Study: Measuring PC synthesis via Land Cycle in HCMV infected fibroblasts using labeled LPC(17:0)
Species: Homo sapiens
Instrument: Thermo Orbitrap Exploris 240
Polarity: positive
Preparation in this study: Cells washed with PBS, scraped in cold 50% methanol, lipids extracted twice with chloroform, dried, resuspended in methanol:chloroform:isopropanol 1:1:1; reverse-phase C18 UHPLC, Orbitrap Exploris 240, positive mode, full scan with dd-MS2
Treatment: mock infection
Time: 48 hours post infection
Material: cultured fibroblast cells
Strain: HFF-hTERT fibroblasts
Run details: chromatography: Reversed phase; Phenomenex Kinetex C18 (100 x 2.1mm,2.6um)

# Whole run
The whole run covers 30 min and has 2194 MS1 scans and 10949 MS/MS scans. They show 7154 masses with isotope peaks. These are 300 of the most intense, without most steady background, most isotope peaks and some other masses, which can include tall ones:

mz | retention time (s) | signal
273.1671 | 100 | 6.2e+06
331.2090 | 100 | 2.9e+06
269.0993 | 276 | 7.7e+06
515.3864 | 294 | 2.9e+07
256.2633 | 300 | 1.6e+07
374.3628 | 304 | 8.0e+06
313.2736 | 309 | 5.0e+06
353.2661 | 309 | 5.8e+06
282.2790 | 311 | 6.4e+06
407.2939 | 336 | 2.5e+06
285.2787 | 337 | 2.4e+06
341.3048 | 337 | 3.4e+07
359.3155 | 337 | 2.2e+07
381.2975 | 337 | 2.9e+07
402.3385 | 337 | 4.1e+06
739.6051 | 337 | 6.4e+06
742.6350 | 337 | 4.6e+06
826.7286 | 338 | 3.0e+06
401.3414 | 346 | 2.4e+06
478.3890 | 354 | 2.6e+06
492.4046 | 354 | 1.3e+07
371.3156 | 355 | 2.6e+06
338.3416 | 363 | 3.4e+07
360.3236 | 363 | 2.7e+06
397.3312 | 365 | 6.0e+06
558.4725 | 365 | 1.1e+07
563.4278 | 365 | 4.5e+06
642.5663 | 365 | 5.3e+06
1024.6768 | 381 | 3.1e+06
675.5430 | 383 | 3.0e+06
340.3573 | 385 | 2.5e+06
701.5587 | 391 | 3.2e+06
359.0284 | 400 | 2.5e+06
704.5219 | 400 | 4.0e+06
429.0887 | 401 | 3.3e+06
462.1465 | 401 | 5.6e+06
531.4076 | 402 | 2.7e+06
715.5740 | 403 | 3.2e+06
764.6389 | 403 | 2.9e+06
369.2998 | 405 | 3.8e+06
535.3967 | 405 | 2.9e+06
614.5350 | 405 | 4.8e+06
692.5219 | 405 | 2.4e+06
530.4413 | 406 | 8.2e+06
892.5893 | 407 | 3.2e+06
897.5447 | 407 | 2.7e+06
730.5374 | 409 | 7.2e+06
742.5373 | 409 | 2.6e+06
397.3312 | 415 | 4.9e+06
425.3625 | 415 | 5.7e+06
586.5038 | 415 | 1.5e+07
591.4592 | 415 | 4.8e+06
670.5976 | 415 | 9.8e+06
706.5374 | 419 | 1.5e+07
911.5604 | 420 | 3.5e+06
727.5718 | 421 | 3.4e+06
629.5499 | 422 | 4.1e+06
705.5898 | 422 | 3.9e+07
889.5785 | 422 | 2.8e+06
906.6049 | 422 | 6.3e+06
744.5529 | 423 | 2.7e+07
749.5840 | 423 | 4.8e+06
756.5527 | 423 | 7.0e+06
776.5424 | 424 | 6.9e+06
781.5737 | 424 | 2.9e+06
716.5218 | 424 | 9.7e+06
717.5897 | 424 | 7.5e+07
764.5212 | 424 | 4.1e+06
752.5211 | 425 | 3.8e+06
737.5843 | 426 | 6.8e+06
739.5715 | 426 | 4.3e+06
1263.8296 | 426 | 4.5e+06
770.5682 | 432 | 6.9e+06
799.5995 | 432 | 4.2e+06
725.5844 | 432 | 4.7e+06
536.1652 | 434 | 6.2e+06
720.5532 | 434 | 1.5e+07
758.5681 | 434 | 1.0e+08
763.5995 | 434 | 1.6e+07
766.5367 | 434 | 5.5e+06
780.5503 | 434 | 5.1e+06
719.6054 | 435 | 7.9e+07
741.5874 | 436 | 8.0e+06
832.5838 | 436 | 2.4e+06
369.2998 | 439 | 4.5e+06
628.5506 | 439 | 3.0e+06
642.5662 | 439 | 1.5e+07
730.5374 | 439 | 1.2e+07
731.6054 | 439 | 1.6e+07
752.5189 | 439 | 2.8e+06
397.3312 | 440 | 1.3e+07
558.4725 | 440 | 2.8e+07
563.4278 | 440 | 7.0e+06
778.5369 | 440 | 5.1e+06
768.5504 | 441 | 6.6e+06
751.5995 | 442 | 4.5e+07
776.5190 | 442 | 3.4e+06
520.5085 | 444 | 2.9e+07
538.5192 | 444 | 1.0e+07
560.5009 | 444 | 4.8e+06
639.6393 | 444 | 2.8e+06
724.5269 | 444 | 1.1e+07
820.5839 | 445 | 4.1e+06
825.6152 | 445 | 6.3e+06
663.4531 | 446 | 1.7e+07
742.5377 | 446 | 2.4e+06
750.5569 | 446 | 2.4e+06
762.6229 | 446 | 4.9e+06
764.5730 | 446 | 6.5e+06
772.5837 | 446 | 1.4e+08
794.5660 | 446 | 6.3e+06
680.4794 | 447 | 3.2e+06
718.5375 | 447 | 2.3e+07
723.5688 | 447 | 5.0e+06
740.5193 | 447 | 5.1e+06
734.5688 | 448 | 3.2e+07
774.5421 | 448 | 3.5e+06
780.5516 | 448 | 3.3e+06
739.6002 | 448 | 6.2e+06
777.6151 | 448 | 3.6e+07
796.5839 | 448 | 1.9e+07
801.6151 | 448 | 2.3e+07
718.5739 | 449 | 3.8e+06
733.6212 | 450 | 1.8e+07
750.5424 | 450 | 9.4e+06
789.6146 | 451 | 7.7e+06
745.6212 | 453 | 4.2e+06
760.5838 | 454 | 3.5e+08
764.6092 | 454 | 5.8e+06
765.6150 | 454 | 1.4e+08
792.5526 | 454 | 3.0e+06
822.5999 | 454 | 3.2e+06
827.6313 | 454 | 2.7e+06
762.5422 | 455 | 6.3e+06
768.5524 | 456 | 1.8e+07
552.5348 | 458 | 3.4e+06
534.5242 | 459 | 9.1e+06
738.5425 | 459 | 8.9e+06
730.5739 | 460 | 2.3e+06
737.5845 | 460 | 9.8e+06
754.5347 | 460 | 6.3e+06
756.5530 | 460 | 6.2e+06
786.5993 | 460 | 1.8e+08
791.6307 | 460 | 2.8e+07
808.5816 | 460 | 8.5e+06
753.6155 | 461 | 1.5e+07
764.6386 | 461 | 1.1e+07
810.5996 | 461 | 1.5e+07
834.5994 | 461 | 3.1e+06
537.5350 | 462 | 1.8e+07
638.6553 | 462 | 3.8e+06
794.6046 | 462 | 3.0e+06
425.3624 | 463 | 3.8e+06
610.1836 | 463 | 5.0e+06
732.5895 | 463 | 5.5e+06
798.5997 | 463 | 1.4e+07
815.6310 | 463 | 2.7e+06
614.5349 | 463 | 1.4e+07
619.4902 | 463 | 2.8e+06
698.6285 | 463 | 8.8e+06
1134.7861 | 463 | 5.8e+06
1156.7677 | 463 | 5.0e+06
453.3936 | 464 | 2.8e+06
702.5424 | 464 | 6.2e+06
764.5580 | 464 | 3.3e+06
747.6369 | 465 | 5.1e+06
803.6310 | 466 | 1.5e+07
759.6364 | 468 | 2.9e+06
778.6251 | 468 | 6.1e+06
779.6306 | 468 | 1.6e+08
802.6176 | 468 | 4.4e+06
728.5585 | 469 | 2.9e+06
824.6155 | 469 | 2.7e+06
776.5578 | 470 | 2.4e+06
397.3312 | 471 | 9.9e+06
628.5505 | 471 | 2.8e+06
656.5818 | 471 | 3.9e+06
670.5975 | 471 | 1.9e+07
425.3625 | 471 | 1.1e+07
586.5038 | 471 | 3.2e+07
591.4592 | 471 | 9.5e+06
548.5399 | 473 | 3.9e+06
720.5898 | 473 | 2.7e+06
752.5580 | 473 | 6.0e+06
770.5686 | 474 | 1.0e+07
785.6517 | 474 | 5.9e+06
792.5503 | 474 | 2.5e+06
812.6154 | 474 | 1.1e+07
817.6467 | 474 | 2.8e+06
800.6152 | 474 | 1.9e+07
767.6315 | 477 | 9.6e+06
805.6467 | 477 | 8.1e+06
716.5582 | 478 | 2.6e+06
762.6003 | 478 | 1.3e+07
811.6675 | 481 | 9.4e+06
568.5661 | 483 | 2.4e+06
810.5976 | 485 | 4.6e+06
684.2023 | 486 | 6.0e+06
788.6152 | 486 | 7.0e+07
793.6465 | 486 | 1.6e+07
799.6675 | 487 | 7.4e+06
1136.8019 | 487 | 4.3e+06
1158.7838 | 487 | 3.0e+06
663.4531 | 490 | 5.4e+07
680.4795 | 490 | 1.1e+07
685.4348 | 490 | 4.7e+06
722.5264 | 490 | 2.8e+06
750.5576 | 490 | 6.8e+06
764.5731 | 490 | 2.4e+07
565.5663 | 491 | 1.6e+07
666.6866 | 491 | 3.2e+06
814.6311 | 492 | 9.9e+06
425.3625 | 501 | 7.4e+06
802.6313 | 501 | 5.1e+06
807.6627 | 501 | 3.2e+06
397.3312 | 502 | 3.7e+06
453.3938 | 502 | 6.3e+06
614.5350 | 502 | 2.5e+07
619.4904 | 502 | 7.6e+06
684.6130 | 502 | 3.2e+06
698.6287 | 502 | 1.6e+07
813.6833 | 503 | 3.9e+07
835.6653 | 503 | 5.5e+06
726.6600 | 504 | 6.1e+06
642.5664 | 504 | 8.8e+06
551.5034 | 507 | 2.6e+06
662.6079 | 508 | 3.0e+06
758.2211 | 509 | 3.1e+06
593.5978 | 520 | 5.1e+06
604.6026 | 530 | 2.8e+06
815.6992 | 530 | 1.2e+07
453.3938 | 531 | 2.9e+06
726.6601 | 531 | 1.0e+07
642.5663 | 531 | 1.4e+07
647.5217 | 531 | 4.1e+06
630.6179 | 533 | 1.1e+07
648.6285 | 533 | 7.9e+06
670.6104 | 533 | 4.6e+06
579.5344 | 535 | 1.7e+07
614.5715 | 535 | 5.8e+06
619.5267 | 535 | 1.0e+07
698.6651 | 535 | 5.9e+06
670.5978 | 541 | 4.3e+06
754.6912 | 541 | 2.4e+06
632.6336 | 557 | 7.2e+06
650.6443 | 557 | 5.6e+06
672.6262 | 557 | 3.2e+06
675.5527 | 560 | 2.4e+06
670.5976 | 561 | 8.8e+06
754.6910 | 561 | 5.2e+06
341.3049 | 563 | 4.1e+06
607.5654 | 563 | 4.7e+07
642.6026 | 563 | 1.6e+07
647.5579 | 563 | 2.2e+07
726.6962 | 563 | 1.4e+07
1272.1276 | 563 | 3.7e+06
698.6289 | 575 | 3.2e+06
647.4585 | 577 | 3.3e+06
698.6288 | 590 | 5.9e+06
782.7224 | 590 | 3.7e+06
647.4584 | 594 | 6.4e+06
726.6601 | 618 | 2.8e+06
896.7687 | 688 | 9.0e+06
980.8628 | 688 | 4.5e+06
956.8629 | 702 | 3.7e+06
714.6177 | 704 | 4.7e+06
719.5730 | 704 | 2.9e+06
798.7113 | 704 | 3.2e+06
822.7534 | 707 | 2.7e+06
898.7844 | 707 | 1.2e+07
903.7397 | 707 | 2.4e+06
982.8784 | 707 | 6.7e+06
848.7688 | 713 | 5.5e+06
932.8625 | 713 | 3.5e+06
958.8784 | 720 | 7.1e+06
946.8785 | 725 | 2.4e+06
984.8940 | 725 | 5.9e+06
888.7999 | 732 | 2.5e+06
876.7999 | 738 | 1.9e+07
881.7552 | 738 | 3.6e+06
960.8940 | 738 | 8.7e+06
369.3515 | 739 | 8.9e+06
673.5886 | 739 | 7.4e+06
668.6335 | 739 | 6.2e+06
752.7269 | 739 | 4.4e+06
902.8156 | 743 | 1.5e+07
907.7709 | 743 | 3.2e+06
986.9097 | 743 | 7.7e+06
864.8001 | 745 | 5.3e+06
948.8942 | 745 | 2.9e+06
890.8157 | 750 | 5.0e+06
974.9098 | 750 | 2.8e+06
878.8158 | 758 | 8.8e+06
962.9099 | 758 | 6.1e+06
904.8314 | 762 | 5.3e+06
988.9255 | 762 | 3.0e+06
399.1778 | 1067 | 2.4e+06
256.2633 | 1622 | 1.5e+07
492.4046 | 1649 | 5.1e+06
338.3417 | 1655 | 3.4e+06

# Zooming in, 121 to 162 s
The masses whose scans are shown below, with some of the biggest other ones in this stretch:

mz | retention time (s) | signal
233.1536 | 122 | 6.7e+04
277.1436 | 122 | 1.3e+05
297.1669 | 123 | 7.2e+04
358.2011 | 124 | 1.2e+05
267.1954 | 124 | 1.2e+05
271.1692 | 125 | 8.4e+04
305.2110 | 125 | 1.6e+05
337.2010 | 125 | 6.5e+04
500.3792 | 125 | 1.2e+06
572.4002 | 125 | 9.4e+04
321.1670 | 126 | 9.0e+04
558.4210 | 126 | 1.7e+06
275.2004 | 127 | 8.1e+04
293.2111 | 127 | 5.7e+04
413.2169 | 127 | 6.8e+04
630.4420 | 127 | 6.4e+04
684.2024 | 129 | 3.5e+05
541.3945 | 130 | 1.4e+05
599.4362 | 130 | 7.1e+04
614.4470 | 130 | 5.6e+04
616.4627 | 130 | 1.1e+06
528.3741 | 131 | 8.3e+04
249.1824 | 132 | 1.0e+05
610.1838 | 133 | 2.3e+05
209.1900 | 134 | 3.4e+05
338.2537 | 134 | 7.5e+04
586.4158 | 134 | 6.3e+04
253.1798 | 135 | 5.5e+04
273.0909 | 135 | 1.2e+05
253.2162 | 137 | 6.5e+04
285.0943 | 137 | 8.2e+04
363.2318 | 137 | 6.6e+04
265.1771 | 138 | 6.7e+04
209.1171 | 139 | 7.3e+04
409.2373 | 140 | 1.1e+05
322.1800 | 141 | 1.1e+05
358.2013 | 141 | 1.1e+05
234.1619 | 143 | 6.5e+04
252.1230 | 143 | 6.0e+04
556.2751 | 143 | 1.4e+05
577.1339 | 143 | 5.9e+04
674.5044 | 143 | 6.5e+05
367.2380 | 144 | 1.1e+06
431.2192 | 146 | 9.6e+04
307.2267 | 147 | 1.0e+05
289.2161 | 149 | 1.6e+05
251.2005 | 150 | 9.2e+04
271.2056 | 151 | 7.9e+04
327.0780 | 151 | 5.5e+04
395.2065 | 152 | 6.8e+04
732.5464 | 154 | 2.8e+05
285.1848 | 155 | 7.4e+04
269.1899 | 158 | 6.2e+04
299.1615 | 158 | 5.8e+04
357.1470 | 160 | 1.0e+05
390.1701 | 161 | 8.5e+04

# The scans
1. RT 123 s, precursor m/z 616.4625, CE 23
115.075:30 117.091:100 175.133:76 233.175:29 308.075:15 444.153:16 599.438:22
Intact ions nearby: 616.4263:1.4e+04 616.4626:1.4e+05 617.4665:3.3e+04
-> PPG (10), CC(O)COC(C)COC(C)COC(C)COC(C)COC(C)COC(C)COC(C)COC(C)COC(C)CO or a close isomer (C30H62O11, [M+NH4]+). (p = 0.92).
Assigned peaks: 115.075: C6H11O2+ | 117.091: C6H13O2+ | 175.133: C9H19O3+ | 233.175: C12H25O4+
Structure candidates for C30H62O11 [M+NH4]+, most likely first: PPG (10), CC(O)COC(C)COC(C)COC(C)COC(C)COC(C)COC(C)COC(C)COC(C)COC(C)CO, p=46% | CC(O)COC(C)COC(C)COC(C)COC(C)COCC(C)OCC(C)OCC(C)OCC(C)OCC(C)O, p=10% | none of these, p=44%

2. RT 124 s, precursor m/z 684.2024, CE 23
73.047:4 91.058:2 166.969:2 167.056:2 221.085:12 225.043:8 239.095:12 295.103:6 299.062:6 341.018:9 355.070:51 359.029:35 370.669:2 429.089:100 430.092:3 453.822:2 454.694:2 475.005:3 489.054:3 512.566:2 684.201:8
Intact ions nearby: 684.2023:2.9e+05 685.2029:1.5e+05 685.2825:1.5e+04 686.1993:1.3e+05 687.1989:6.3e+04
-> Likely siloxane background ion. (p = 0.95)

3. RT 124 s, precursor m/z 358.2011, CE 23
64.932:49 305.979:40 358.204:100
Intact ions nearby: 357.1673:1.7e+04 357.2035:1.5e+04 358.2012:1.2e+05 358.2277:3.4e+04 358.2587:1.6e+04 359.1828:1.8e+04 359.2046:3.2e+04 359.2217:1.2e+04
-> Best ion formula, uncertain: C21H28NO4+. A better scan would help confirm this.

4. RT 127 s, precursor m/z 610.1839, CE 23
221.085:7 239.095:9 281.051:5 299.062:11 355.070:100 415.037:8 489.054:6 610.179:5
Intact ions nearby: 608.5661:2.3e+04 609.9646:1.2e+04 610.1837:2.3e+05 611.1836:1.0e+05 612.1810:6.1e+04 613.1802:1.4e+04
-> Likely siloxane background ion. (p = 0.95)

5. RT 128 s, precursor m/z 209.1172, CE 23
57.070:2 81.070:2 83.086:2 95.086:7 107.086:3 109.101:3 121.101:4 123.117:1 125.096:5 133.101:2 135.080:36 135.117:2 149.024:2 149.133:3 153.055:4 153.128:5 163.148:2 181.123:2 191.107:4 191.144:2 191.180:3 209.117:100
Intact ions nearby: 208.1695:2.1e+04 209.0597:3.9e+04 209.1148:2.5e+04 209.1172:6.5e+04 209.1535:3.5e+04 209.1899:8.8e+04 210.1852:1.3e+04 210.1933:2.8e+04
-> Composition C12H17O3+; not identified further. (p = 0.99).
Assigned peaks: 57.070: C4H9+ | 81.070: C6H9+ | 83.086: C6H11+ | 95.086: C7H11+ | 107.086: C8H11+ | 109.101: C8H13+ | 121.101: C9H13+ loss of C3H4O3 | 123.117: C9H15+ loss of C3H2O3 | 125.096: C8H13O+ loss of C4H4O2 | 133.101: C10H13+ loss of C2H4O3 | 135.080: C9H11O+ loss of C3H6O2 | 135.117: C10H15+ loss of C2H2O3 | 153.055: C8H9O3+ loss of C4H8 | 153.128: C10H17O+ loss of C2O2 | 181.123: C11H17O2+ loss of CO | 191.107: C12H15O2+ loss of H2O | 209.117: C12H17O3+ (precursor)

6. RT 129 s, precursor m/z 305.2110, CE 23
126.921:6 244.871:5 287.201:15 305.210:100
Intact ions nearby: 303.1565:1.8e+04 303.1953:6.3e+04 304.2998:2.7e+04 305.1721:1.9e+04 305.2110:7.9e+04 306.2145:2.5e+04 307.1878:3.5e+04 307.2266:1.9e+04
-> Composition C19H29O3+; not identified further. (p = 0.94).
Assigned peaks: 287.201: C19H27O2+ loss of H2O | 305.210: C19H29O3+ (precursor)

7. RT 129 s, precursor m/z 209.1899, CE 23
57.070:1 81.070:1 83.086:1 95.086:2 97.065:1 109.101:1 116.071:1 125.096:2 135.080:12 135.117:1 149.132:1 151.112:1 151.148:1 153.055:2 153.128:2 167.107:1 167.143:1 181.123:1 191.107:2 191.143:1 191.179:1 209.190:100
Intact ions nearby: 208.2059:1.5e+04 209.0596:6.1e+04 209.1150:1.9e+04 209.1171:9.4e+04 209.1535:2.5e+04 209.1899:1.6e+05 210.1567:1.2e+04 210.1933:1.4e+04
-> Ion C14H25O+, likely [M+H]+ of C14H24O; structure open. The spectrum may be mixed.

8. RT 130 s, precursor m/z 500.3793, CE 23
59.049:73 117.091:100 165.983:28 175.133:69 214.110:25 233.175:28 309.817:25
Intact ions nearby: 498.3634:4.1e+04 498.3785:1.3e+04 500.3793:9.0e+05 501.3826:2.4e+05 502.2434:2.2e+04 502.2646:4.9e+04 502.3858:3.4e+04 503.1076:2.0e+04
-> PPG (8), CC(O)COC(C)COC(C)COC(C)COC(C)COC(C)COC(C)COC(C)CO; C24H50O9, [M+NH4]+. No standard was run. (p = 0.90). Likely class: Organooxygen compounds.
Assigned peaks: 59.049: C3H7O+ | 117.091: C6H13O2+ | 175.133: C9H19O3+ | 233.175: C12H25O4+
Structure candidates for C24H50O9 [M+NH4]+, most likely first: PPG (8), CC(O)COC(C)COC(C)COC(C)COC(C)COC(C)COC(C)COC(C)CO, p=90% | none of these, p=10%

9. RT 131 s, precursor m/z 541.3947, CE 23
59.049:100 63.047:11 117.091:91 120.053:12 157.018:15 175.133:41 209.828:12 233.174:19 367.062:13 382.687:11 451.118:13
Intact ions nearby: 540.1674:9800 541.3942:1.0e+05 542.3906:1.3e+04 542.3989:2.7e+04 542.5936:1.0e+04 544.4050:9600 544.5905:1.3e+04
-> Likely PPG (9), CC(O)COC(C)COC(C)COC(C)COC(C)COC(C)COC(C)COC(C)COC(C)CO (C27H56O10, [M+H]+). (p = 0.88). Likely class: Organooxygen compounds.
Assigned peaks: 59.049: C3H7O+ | 117.091: C6H13O2+ | 175.133: C9H19O3+ | 233.174: C12H25O4+
Structure candidates for C27H56O10 [M+H]+, most likely first: PPG (9), CC(O)COC(C)COC(C)COC(C)COC(C)COC(C)COC(C)COC(C)COC(C)CO, p=88% | none of these, p=12%

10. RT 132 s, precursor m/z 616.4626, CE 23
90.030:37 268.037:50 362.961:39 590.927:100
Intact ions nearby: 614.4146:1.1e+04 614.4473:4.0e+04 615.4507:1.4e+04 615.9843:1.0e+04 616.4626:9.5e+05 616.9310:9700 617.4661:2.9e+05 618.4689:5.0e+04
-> Best ion formula, uncertain: C30H66NO11+. A better scan would help confirm this. Some main peaks are unassigned, so the spectrum may be mixed.

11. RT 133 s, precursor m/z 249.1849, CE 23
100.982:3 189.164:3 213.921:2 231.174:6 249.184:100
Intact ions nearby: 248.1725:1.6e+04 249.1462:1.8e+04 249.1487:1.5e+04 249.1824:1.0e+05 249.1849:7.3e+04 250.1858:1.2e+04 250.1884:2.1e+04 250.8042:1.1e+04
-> Composition C16H25O2+; not identified further. (p = 0.99).
Assigned peaks: 189.164: C14H21+ loss of C2H4O2 | 231.174: C16H23O+ loss of H2O | 249.184: C16H25O2+ (precursor)
Structure candidates, most likely first: CC1(C)CCCC2(C)C1CC(O)C1(C)OC(=O)CC21 as [M+H-H2O]+, p=15% | 2,4,6-tri(propan-2-yl)benzoic acid, CC(C)c1cc(C(C)C)c(C(=O)O)c(C(C)C)c1 as [M+H]+, p=6% | COC(=O)C1(C)CC2C3CC4CC(C3)C(C1)C2C4 as [M+H]+, p=4% | none of these, p=75%

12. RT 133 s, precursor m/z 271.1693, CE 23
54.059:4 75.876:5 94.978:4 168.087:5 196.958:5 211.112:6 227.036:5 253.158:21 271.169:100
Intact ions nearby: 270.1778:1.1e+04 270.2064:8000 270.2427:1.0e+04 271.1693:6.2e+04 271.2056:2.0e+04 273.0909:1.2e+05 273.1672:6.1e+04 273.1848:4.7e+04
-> [M+H]+ of C18H22O2; best candidate, uncertain: Trenbolone, CC12C=CC3=C4CCC(=O)C=C4CCC3C1CCC2O.

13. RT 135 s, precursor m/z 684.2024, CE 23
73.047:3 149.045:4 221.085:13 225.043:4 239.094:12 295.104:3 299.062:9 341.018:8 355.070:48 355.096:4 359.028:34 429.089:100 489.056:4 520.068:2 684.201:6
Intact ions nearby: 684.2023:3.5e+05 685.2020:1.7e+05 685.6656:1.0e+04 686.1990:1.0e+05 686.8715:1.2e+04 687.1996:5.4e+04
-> Likely siloxane background ion. (p = 0.95)

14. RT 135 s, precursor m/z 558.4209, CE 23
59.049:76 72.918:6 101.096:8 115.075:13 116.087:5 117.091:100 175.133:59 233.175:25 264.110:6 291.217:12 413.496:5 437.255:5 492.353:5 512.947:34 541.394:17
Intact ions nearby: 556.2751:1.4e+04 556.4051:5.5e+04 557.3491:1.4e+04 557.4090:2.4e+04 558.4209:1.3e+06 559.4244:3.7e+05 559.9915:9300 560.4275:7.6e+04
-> Elutes with scan 9, and the two masses fit one molecule, C27H56O10, as [M+H]+ there and [M+NH4]+ here. Likely PPG (9), CC(O)COC(C)COC(C)COC(C)COC(C)COC(C)COC(C)COC(C)COC(C)CO (C27H56O10, [M+NH4]+). (p = 0.86).
Assigned peaks: 59.049: C3H7O+ | 101.096: C6H13O+ | 115.075: C6H11O2+ | 117.091: C6H13O2+ | 175.133: C9H19O3+ | 233.175: C12H25O4+ | 291.217: C15H31O5+ | 492.353: C25H50NO8+ | 541.394: C27H57O10+ loss of NH3
Structure candidates for C27H56O10 [M+NH4]+, most likely first: PPG (9), CC(O)COC(C)COC(C)COC(C)COC(C)COC(C)COC(C)COC(C)COC(C)CO, p=86% | none of these, p=14%

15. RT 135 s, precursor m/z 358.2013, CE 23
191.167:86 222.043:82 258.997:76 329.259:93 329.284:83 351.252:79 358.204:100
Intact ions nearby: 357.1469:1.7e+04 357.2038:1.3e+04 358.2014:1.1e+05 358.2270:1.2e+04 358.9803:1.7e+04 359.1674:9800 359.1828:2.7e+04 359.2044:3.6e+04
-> Best ion formula, uncertain: C21H28NO4+. A better scan would help confirm this.

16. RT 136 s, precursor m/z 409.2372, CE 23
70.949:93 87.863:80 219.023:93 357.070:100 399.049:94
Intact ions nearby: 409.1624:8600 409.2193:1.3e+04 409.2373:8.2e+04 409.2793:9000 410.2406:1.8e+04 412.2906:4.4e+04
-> Best ion formula, uncertain: C26H33O4+. A better scan would help confirm this.

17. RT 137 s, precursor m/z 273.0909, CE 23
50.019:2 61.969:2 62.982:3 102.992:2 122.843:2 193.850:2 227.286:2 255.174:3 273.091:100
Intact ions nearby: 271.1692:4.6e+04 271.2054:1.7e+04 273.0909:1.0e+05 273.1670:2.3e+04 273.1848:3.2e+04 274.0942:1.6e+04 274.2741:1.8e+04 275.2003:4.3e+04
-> Best ion formula, uncertain: C19H13O2+. A better scan would help confirm this.

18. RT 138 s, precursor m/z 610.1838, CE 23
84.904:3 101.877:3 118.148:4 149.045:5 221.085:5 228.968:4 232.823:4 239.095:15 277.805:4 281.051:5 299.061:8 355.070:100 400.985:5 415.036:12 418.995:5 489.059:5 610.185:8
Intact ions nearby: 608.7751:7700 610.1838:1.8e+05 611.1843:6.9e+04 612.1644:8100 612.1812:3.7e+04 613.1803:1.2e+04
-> Likely siloxane background ion. (p = 0.95)

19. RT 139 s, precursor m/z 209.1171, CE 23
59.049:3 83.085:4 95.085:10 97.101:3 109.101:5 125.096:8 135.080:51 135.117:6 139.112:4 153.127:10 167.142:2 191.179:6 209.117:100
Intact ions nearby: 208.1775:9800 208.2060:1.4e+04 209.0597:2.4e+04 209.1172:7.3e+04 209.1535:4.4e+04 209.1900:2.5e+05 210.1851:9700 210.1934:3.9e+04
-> Composition C12H17O3+; not identified further. (p = 0.99).
Assigned peaks: 59.049: C3H7O+ | 83.085: C6H11+ | 95.085: C7H11+ | 97.101: C7H13+ | 109.101: C8H13+ | 125.096: C8H13O+ loss of C4H4O2 | 135.080: C9H11O+ loss of C3H6O2 | 135.117: C10H15+ loss of C2H2O3 | 139.112: C9H15O+ loss of C3H2O2 | 153.127: C10H17O+ loss of C2O2 | 209.117: C12H17O3+ (precursor)

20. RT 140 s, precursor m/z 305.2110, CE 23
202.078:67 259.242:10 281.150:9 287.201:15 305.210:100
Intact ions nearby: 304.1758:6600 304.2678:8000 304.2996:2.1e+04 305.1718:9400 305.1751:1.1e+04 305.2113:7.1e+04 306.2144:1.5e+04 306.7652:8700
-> Best ion formula, uncertain: C19H29O3+.

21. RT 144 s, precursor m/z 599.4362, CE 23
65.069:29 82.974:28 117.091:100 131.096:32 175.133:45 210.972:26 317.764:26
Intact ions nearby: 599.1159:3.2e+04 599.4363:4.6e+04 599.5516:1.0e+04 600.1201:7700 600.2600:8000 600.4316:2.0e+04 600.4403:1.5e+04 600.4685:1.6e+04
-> This mass peaks at the same time as that of scan 1, and together they fit one molecule, C30H62O11, as [M+NH4]+ there and [M+H]+ here. Likely PPG (10), CC(O)COC(C)COC(C)COC(C)COC(C)COC(C)COC(C)COC(C)COC(C)COC(C)CO (C30H62O11, [M+H]+). (p = 0.80) The spectrum may be mixed.
Assigned peaks: 117.091: C6H13O2+ | 175.133: C9H19O3+
Structure candidates for C30H62O11 [M+H]+, most likely first: PPG (10), CC(O)COC(C)COC(C)COC(C)COC(C)COC(C)COC(C)COC(C)COC(C)COC(C)CO, p=80% | CC(O)COC(C)COC(C)COC(C)COC(C)COCC(C)OCC(C)OCC(C)OCC(C)OCC(C)O, p=5% | none of these, p=15%

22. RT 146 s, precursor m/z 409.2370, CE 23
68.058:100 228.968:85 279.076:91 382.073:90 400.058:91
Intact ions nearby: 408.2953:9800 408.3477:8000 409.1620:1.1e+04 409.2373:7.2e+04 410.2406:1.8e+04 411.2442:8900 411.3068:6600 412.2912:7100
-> Best ion formula, uncertain: C26H33O4+. A better scan would help confirm this.

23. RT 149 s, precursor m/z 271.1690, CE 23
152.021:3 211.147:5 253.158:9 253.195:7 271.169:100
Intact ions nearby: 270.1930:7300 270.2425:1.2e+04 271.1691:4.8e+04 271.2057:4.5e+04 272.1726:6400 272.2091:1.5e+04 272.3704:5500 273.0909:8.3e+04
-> Composition C18H23O2+; not identified further. (p = 0.95).
Assigned peaks: 211.147: C16H19+ loss of C2H4O2 | 253.158: C18H21O+ loss of H2O | 271.169: C18H23O2+ (precursor)
Structure candidates for C18H22O2 [M+H]+, most likely first: Trenbolone, CC12C=CC3=C4CCC(=O)C=C4CCC3C1CCC2O, p=34% | Dienedione, CC12CCC3=C4CCC(=O)C=C4CCC3C1CCC2=O, p=4% | CC12CC=C3C4CCC(=O)CC4=CCC3C1CCC2=O, p=3% | none of these, p=59%

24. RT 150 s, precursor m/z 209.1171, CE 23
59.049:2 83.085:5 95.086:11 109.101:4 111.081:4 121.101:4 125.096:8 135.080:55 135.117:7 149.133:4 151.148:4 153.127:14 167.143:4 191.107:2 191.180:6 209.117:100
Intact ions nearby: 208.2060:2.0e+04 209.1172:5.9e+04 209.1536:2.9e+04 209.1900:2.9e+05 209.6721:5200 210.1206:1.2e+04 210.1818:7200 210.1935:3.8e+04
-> Composition C12H17O3+; not identified further. (p = 0.99).
Assigned peaks: 59.049: C3H7O+ | 83.085: C6H11+ | 95.086: C7H11+ | 109.101: C8H13+ | 111.081: C7H11O+ loss of C5H6O2 | 121.101: C9H13+ loss of C3H4O3 | 125.096: C8H13O+ loss of C4H4O2 | 135.080: C9H11O+ loss of C3H6O2 | 135.117: C10H15+ loss of C2H2O3 | 153.127: C10H17O+ loss of C2O2 | 191.107: C12H15O2+ loss of H2O | 209.117: C12H17O3+ (precursor)

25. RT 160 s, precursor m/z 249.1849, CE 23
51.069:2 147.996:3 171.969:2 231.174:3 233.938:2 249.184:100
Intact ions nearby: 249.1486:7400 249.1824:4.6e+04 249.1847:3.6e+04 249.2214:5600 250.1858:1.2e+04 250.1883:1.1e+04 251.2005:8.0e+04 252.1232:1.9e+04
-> Composition C16H25O2+; not identified further. The spectrum may be mixed.

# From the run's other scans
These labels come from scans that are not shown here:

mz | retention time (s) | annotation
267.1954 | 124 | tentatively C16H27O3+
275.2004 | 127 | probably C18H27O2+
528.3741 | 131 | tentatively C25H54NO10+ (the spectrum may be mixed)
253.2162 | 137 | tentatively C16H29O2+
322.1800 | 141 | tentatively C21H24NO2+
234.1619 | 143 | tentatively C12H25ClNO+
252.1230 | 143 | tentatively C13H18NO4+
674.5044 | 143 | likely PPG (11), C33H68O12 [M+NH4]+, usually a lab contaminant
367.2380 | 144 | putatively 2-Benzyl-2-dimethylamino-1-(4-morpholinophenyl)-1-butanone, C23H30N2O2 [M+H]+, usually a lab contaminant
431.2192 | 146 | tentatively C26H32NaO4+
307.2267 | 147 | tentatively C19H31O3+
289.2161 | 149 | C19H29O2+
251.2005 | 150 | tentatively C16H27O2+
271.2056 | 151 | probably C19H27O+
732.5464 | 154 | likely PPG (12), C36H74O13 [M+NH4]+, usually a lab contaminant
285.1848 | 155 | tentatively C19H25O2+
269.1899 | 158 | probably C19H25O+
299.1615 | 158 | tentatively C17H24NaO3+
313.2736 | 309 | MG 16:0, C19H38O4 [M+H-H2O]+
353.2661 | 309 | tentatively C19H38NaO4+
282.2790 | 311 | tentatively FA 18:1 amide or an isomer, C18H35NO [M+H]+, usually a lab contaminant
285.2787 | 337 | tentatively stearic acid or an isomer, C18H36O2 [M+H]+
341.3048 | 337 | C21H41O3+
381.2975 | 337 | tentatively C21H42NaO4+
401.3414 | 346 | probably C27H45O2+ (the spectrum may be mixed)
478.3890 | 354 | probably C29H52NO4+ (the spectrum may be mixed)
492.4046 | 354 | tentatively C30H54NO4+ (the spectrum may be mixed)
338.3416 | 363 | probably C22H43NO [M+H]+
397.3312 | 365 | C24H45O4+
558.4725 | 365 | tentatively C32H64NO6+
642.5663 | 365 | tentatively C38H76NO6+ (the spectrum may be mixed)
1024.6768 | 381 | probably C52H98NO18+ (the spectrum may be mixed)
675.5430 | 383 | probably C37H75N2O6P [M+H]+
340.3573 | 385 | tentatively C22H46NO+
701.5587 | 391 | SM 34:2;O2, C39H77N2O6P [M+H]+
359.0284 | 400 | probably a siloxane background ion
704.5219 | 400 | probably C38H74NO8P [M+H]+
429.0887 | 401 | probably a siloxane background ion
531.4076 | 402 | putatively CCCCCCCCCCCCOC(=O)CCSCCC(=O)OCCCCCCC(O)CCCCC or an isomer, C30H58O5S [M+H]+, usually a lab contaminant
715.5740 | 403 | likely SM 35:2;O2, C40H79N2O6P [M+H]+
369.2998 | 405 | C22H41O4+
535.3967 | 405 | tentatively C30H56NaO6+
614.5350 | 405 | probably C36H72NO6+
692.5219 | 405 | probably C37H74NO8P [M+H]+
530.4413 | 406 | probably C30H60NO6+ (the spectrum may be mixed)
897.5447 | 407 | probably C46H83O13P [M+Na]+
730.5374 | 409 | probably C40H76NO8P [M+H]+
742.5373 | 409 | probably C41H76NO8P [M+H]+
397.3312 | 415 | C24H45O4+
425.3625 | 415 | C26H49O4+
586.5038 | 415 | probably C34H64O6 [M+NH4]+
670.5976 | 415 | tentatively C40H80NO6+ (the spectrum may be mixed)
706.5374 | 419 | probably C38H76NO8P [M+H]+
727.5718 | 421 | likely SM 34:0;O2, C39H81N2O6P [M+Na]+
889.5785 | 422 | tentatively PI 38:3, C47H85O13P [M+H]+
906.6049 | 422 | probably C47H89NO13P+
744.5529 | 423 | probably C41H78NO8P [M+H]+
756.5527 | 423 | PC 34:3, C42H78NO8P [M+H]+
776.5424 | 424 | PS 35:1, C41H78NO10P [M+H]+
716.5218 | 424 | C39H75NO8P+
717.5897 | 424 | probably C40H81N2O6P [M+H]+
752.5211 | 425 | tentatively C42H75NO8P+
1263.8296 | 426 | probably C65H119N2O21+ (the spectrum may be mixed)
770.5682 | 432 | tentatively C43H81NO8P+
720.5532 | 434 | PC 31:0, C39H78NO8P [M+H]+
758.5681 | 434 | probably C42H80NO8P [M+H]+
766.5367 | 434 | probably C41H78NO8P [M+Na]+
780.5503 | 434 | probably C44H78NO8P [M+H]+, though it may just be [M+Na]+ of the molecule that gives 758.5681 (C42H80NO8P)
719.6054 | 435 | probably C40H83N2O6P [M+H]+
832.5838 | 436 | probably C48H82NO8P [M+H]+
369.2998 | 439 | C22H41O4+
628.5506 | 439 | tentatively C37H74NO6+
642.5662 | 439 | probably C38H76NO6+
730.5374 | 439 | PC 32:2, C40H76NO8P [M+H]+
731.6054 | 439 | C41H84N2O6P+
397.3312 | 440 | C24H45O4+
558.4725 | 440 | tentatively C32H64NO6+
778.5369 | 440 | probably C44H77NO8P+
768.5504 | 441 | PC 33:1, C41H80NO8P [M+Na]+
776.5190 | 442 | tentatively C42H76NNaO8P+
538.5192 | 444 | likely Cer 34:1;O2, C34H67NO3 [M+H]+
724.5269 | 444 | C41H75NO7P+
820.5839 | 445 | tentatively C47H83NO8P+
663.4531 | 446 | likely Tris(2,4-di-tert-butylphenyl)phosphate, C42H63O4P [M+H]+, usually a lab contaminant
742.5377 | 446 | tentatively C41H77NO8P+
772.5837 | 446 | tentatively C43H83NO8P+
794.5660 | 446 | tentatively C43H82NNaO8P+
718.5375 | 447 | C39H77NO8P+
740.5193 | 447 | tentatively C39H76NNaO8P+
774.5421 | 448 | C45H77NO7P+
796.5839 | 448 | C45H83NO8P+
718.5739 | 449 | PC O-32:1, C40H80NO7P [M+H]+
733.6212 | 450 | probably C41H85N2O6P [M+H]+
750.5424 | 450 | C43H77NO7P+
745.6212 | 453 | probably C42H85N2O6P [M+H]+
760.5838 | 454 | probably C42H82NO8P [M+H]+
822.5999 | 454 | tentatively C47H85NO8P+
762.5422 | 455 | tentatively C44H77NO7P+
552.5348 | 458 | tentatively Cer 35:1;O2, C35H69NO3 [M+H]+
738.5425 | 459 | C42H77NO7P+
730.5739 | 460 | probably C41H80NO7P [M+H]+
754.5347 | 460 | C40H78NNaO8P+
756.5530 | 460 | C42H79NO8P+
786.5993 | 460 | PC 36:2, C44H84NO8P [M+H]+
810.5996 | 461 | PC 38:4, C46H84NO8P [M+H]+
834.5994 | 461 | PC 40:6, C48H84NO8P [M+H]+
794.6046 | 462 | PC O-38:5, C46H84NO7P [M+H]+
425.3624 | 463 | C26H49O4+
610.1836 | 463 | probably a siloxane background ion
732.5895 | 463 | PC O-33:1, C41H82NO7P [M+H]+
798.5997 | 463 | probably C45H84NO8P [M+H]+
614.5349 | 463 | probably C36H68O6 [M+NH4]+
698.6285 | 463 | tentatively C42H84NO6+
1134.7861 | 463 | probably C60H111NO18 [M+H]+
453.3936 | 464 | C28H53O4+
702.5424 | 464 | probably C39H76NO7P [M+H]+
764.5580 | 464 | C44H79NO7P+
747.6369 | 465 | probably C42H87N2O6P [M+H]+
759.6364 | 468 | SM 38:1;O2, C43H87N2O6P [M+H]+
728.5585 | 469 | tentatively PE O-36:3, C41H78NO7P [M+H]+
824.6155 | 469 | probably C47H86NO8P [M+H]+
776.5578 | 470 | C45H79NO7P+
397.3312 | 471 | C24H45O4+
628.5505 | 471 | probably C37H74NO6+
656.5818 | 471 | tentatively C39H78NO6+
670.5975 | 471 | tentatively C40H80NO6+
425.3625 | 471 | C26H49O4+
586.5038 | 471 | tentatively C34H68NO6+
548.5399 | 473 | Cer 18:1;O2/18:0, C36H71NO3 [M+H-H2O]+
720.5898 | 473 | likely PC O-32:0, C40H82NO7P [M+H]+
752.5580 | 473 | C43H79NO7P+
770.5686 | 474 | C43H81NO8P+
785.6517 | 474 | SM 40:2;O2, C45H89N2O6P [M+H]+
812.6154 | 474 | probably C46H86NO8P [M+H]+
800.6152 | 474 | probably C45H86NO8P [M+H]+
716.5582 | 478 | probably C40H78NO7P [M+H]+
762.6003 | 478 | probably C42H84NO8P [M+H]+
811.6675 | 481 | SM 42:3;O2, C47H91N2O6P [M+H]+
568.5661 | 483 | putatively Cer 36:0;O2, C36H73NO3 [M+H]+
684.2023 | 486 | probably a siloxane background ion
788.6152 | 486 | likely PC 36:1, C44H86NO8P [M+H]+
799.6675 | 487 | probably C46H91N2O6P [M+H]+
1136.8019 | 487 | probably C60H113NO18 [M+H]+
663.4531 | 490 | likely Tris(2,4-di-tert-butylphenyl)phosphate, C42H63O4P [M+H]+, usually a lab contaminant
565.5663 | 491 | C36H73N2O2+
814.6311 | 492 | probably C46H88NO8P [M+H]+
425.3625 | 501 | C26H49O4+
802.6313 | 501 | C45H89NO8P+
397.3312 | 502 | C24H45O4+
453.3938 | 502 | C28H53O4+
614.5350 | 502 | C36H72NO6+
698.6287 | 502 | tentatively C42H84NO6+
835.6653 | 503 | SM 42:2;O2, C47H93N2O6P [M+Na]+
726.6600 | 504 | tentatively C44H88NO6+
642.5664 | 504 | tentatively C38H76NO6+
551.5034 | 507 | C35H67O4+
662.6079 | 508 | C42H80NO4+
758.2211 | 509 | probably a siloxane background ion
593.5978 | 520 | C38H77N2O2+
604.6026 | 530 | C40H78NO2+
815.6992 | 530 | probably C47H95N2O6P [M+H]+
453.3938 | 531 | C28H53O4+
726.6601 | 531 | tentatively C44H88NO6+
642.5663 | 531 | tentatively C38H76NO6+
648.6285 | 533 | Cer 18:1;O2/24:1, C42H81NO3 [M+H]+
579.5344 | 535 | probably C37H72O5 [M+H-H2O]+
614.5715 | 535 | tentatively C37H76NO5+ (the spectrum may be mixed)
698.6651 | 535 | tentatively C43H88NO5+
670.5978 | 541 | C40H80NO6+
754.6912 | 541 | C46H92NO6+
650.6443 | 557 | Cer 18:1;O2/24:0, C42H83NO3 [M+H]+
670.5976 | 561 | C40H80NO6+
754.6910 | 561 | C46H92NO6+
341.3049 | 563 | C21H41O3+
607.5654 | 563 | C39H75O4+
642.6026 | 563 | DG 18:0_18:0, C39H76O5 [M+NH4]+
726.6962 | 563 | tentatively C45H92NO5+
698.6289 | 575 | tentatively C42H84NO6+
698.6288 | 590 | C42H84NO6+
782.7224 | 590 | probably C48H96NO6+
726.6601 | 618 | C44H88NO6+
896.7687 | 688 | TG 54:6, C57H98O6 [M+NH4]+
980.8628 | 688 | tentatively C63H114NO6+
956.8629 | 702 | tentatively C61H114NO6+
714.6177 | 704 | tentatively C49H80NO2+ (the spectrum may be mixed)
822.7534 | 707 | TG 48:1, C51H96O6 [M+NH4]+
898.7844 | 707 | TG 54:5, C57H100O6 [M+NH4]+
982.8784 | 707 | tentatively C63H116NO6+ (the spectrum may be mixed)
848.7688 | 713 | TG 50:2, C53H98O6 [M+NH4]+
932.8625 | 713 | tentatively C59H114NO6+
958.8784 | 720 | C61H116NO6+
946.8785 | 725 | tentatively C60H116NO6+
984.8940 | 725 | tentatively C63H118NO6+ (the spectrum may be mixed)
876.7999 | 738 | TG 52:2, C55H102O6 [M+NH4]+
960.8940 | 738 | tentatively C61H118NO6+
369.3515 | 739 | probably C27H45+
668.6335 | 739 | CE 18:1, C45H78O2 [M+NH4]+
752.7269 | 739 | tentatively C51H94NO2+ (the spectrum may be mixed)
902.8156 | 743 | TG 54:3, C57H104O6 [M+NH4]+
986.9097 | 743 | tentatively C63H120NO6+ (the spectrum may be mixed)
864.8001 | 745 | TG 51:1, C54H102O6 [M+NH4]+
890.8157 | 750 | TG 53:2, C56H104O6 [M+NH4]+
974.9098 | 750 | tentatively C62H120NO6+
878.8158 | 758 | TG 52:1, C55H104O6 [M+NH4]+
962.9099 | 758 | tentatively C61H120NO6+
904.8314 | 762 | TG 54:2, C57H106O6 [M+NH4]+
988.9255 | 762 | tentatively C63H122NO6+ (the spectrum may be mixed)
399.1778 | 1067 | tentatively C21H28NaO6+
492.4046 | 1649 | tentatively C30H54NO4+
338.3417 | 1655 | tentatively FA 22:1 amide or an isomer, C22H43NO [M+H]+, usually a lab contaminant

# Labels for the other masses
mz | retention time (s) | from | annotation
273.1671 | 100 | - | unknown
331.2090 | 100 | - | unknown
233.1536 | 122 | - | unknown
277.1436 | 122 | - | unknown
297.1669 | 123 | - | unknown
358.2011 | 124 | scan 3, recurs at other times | tentatively C21H28NO4+ (perhaps background, or a peak's tail)
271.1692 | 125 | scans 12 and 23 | tentatively Trenbolone, C18H22O2 [M+H]+
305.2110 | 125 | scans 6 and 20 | C19H29O3+
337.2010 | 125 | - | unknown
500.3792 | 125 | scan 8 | PPG (8), C24H50O9 [M+NH4]+, usually a lab contaminant
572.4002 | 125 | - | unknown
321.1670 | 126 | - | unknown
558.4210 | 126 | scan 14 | likely PPG (9), C27H56O10 [M+NH4]+, usually a lab contaminant
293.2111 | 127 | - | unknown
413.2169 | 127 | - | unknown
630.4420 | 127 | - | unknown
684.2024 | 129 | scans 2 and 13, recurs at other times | probably a siloxane background ion (perhaps background, or a peak's tail)
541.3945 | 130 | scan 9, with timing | probably [M+H]+ of the molecule that gives 558.4210 (likely PPG (9)), usually a lab contaminant
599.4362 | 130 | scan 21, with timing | probably [M+H]+ of the molecule that gives 616.4627 (PPG (10) or an isomer), usually a lab contaminant
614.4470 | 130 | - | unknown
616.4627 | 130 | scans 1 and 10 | PPG (10) or an isomer, C30H62O11 [M+NH4]+, usually a lab contaminant
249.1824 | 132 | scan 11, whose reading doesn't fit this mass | unknown
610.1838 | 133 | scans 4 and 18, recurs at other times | probably a siloxane background ion (perhaps background, or a peak's tail)
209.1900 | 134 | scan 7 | probably C14H24O [M+H]+ (the spectrum may be mixed)
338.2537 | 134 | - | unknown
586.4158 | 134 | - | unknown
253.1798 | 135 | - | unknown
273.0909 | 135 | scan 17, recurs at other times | tentatively C19H13O2+ (perhaps background, or a peak's tail)
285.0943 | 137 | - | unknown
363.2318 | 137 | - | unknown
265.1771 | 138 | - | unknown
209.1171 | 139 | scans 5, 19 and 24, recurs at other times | C12H17O3+ (perhaps background, or a peak's tail)
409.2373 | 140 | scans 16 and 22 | tentatively C26H33O4+
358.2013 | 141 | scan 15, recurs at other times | tentatively C21H28NO4+ (perhaps background, or a peak's tail)
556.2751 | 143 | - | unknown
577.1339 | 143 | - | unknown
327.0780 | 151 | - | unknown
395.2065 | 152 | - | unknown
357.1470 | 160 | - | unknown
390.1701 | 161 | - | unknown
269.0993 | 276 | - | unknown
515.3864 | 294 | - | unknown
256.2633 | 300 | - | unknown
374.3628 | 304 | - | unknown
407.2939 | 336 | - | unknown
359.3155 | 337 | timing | probably [M+H]+ of the molecule that gives 381.2975 (tentatively C21H42O4)
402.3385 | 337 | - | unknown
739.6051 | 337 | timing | probably [2M+Na]+ of the molecule that gives 381.2975 (tentatively C21H42O4)
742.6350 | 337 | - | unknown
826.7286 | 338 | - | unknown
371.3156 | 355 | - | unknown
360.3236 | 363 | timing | probably [M+Na]+ of the molecule that gives 338.3416 (C22H43NO)
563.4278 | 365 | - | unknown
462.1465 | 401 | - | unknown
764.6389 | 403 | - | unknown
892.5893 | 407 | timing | probably [M+NH4]+ of the molecule that gives 897.5447 (C46H83O13P)
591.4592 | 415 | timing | probably [M+Na]+ of the molecule that gives 586.5038 (C34H64O6)
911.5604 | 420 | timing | probably [M+Na]+ of the molecule that gives 889.5785 (tentatively PI 38:3)
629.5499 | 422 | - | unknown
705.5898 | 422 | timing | probably [M+H]+ of the molecule that gives 727.5718 (likely SM 34:0;O2)
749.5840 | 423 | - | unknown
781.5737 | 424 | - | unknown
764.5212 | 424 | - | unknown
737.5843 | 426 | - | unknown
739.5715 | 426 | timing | probably [M+Na]+ of the molecule that gives 717.5897 (C40H81N2O6P)
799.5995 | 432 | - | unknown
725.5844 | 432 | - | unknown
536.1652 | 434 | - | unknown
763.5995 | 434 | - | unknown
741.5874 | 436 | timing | probably [M+Na]+ of the molecule that gives 719.6054 (C40H83N2O6P)
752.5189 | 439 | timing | probably [M+Na]+ of the molecule that gives 730.5374 (PC 32:2)
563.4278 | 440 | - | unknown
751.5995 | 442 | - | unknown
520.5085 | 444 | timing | probably [M+H-H2O]+ of the molecule that gives 538.5192 (likely Cer 34:1;O2)
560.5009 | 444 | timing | probably [M+Na]+ of the molecule that gives 538.5192 (likely Cer 34:1;O2)
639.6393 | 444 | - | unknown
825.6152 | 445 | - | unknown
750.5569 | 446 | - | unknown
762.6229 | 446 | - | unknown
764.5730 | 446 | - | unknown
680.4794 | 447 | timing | probably [M+NH4]+ of the molecule that gives 663.4531 (likely Tris(2,4-di-tert-butylphenyl)phosphate), usually a lab contaminant
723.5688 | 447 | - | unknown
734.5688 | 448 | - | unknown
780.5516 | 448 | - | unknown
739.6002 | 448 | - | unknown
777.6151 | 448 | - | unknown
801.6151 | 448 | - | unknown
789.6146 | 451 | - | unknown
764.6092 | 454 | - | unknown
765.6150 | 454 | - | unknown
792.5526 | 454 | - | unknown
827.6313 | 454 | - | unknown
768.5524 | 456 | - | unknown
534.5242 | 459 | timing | probably [M+H-H2O]+ of the molecule that gives 552.5348 (tentatively Cer 35:1;O2)
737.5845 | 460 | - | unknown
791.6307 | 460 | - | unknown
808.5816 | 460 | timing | probably [M+Na]+ of the molecule that gives 786.5993 (PC 36:2)
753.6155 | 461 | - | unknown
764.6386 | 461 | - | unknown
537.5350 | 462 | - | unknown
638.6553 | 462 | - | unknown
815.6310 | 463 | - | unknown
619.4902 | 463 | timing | probably [M+Na]+ of the molecule that gives 614.5349 (C36H68O6)
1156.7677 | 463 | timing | probably [M+Na]+ of the molecule that gives 1134.7861 (C60H111NO18)
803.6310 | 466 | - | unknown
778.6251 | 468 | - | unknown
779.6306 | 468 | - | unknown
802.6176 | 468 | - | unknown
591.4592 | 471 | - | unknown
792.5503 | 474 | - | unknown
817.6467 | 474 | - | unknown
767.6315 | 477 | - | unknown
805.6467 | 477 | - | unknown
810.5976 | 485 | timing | probably [M+Na]+ of the molecule that gives 788.6152 (likely PC 36:1)
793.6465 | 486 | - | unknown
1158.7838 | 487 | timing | probably [M+Na]+ of the molecule that gives 1136.8019 (C60H113NO18)
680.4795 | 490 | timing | probably [M+NH4]+ of the molecule that gives 663.4531 (likely Tris(2,4-di-tert-butylphenyl)phosphate), usually a lab contaminant
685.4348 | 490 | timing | probably [M+Na]+ of the molecule that gives 663.4531 (likely Tris(2,4-di-tert-butylphenyl)phosphate), usually a lab contaminant
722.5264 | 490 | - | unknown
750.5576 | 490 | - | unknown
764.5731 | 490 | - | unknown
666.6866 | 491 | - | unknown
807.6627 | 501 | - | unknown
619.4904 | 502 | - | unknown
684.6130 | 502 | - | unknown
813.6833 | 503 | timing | probably [M+H]+ of the molecule that gives 835.6653 (SM 42:2;O2)
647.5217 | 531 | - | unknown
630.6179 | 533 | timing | probably [M+H-H2O]+ of the molecule that gives 648.6285 (Cer 18:1;O2/24:1)
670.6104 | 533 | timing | probably [M+Na]+ of the molecule that gives 648.6285 (Cer 18:1;O2/24:1)
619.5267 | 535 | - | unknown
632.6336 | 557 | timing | probably [M+H-H2O]+ of the molecule that gives 650.6443 (Cer 18:1;O2/24:0)
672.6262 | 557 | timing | probably [M+Na]+ of the molecule that gives 650.6443 (Cer 18:1;O2/24:0)
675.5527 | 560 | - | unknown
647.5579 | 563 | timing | probably [M+Na]+ of the molecule that gives 642.6026 (DG 18:0_18:0)
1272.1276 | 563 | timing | probably [2M+Na]+ of the molecule that gives 642.6026 (DG 18:0_18:0)
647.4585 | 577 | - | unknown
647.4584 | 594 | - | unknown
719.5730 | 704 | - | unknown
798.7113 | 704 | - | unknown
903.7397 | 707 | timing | probably [M+Na]+ of the molecule that gives 898.7844 (TG 54:5)
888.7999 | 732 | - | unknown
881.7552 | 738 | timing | probably [M+Na]+ of the molecule that gives 876.7999 (TG 52:2)
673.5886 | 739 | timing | probably [M+Na]+ of the molecule that gives 668.6335 (CE 18:1)
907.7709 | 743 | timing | probably [M+Na]+ of the molecule that gives 902.8156 (TG 54:3)
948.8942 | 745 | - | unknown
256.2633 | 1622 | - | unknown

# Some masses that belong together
- At 126 s, 2 masses probably come from one molecule, likely PPG (9) (C27H56O10), usually a lab contaminant: 558.4210 [M+NH4]+ and 541.3945 [M+H]+.
- At 130 s, 2 masses probably come from one molecule, PPG (10) or an isomer (C30H62O11), usually a lab contaminant: 616.4627 [M+NH4]+ and 599.4362 [M+H]+.
- At 337 s, 3 masses probably come from one molecule, C21H42O4: 381.2975 [M+Na]+, 359.3155 [M+H]+ and 739.6051 [2M+Na]+.
- At 363 s, 2 masses probably come from one molecule, C22H43NO: 338.3416 [M+H]+ and 360.3236 [M+Na]+.
- At 407 s, 2 masses probably come from one molecule, C46H83O13P: 897.5447 [M+Na]+ and 892.5893 [M+NH4]+.
- At 415 s, 2 masses probably come from one molecule, C34H64O6: 586.5038 [M+NH4]+ and 591.4592 [M+Na]+.
- At 421 s, 2 masses probably come from one molecule, likely SM 34:0;O2 (C39H81N2O6P): 727.5718 [M+Na]+ and 705.5898 [M+H]+.
- At 422 s, 2 masses probably come from one molecule, tentatively PI 38:3 (C47H85O13P): 889.5785 [M+H]+ and 911.5604 [M+Na]+.
- At 424 s, 2 masses probably come from one molecule, C40H81N2O6P: 717.5897 [M+H]+ and 739.5715 [M+Na]+.
- At 435 s, 2 masses probably come from one molecule, C40H83N2O6P: 719.6054 [M+H]+ and 741.5874 [M+Na]+.
- At 439 s, 2 masses probably come from one molecule, PC 32:2 (C40H76NO8P): 730.5374 [M+H]+ and 752.5189 [M+Na]+.
- At 444 s, 3 masses probably come from one molecule, likely Cer 34:1;O2 (C34H67NO3): 538.5192 [M+H]+, 560.5009 [M+Na]+ and 520.5085 [M+H-H2O]+.
- At 446 s, 2 masses probably come from one molecule, likely Tris(2,4-di-tert-butylphenyl)phosphate (C42H63O4P), usually a lab contaminant: 663.4531 [M+H]+ and 680.4794 [M+NH4]+.
- At 458 s, 2 masses probably come from one molecule, tentatively Cer 35:1;O2 (C35H69NO3): 552.5348 [M+H]+ and 534.5242 [M+H-H2O]+.
- At 460 s, 2 masses probably come from one molecule, PC 36:2 (C44H84NO8P): 786.5993 [M+H]+ and 808.5816 [M+Na]+.
- At 463 s, 2 masses probably come from one molecule, C36H68O6: 614.5349 [M+NH4]+ and 619.4902 [M+Na]+.
- At 463 s, 2 masses probably come from one molecule, C60H111NO18: 1134.7861 [M+H]+ and 1156.7677 [M+Na]+.
- At 486 s, 2 masses probably come from one molecule, likely PC 36:1 (C44H86NO8P): 788.6152 [M+H]+ and 810.5976 [M+Na]+.
- At 487 s, 2 masses probably come from one molecule, C60H113NO18: 1136.8019 [M+H]+ and 1158.7838 [M+Na]+.
- At 490 s, 3 masses probably come from one molecule, likely Tris(2,4-di-tert-butylphenyl)phosphate (C42H63O4P), usually a lab contaminant: 663.4531 [M+H]+, 685.4348 [M+Na]+ and 680.4795 [M+NH4]+.
- At 503 s, 2 masses probably come from one molecule, SM 42:2;O2 (C47H93N2O6P): 835.6653 [M+Na]+ and 813.6833 [M+H]+.
- At 533 s, 3 masses probably come from one molecule, Cer 18:1;O2/24:1 (C42H81NO3): 648.6285 [M+H]+, 670.6104 [M+Na]+ and 630.6179 [M+H-H2O]+.
- At 557 s, 3 masses probably come from one molecule, Cer 18:1;O2/24:0 (C42H83NO3): 650.6443 [M+H]+, 672.6262 [M+Na]+ and 632.6336 [M+H-H2O]+.
- At 563 s, 3 masses probably come from one molecule, DG 18:0_18:0 (C39H76O5): 642.6026 [M+NH4]+, 647.5579 [M+Na]+ and 1272.1276 [2M+Na]+.
- At 707 s, 2 masses probably come from one molecule, TG 54:5 (C57H100O6): 898.7844 [M+NH4]+ and 903.7397 [M+Na]+.
- At 738 s, 2 masses probably come from one molecule, TG 52:2 (C55H102O6): 876.7999 [M+NH4]+ and 881.7552 [M+Na]+.
- At 739 s, 2 masses probably come from one molecule, CE 18:1 (C45H78O2): 668.6335 [M+NH4]+ and 673.5886 [M+Na]+.
- At 743 s, 2 masses probably come from one molecule, TG 54:3 (C57H104O6): 902.8156 [M+NH4]+ and 907.7709 [M+Na]+.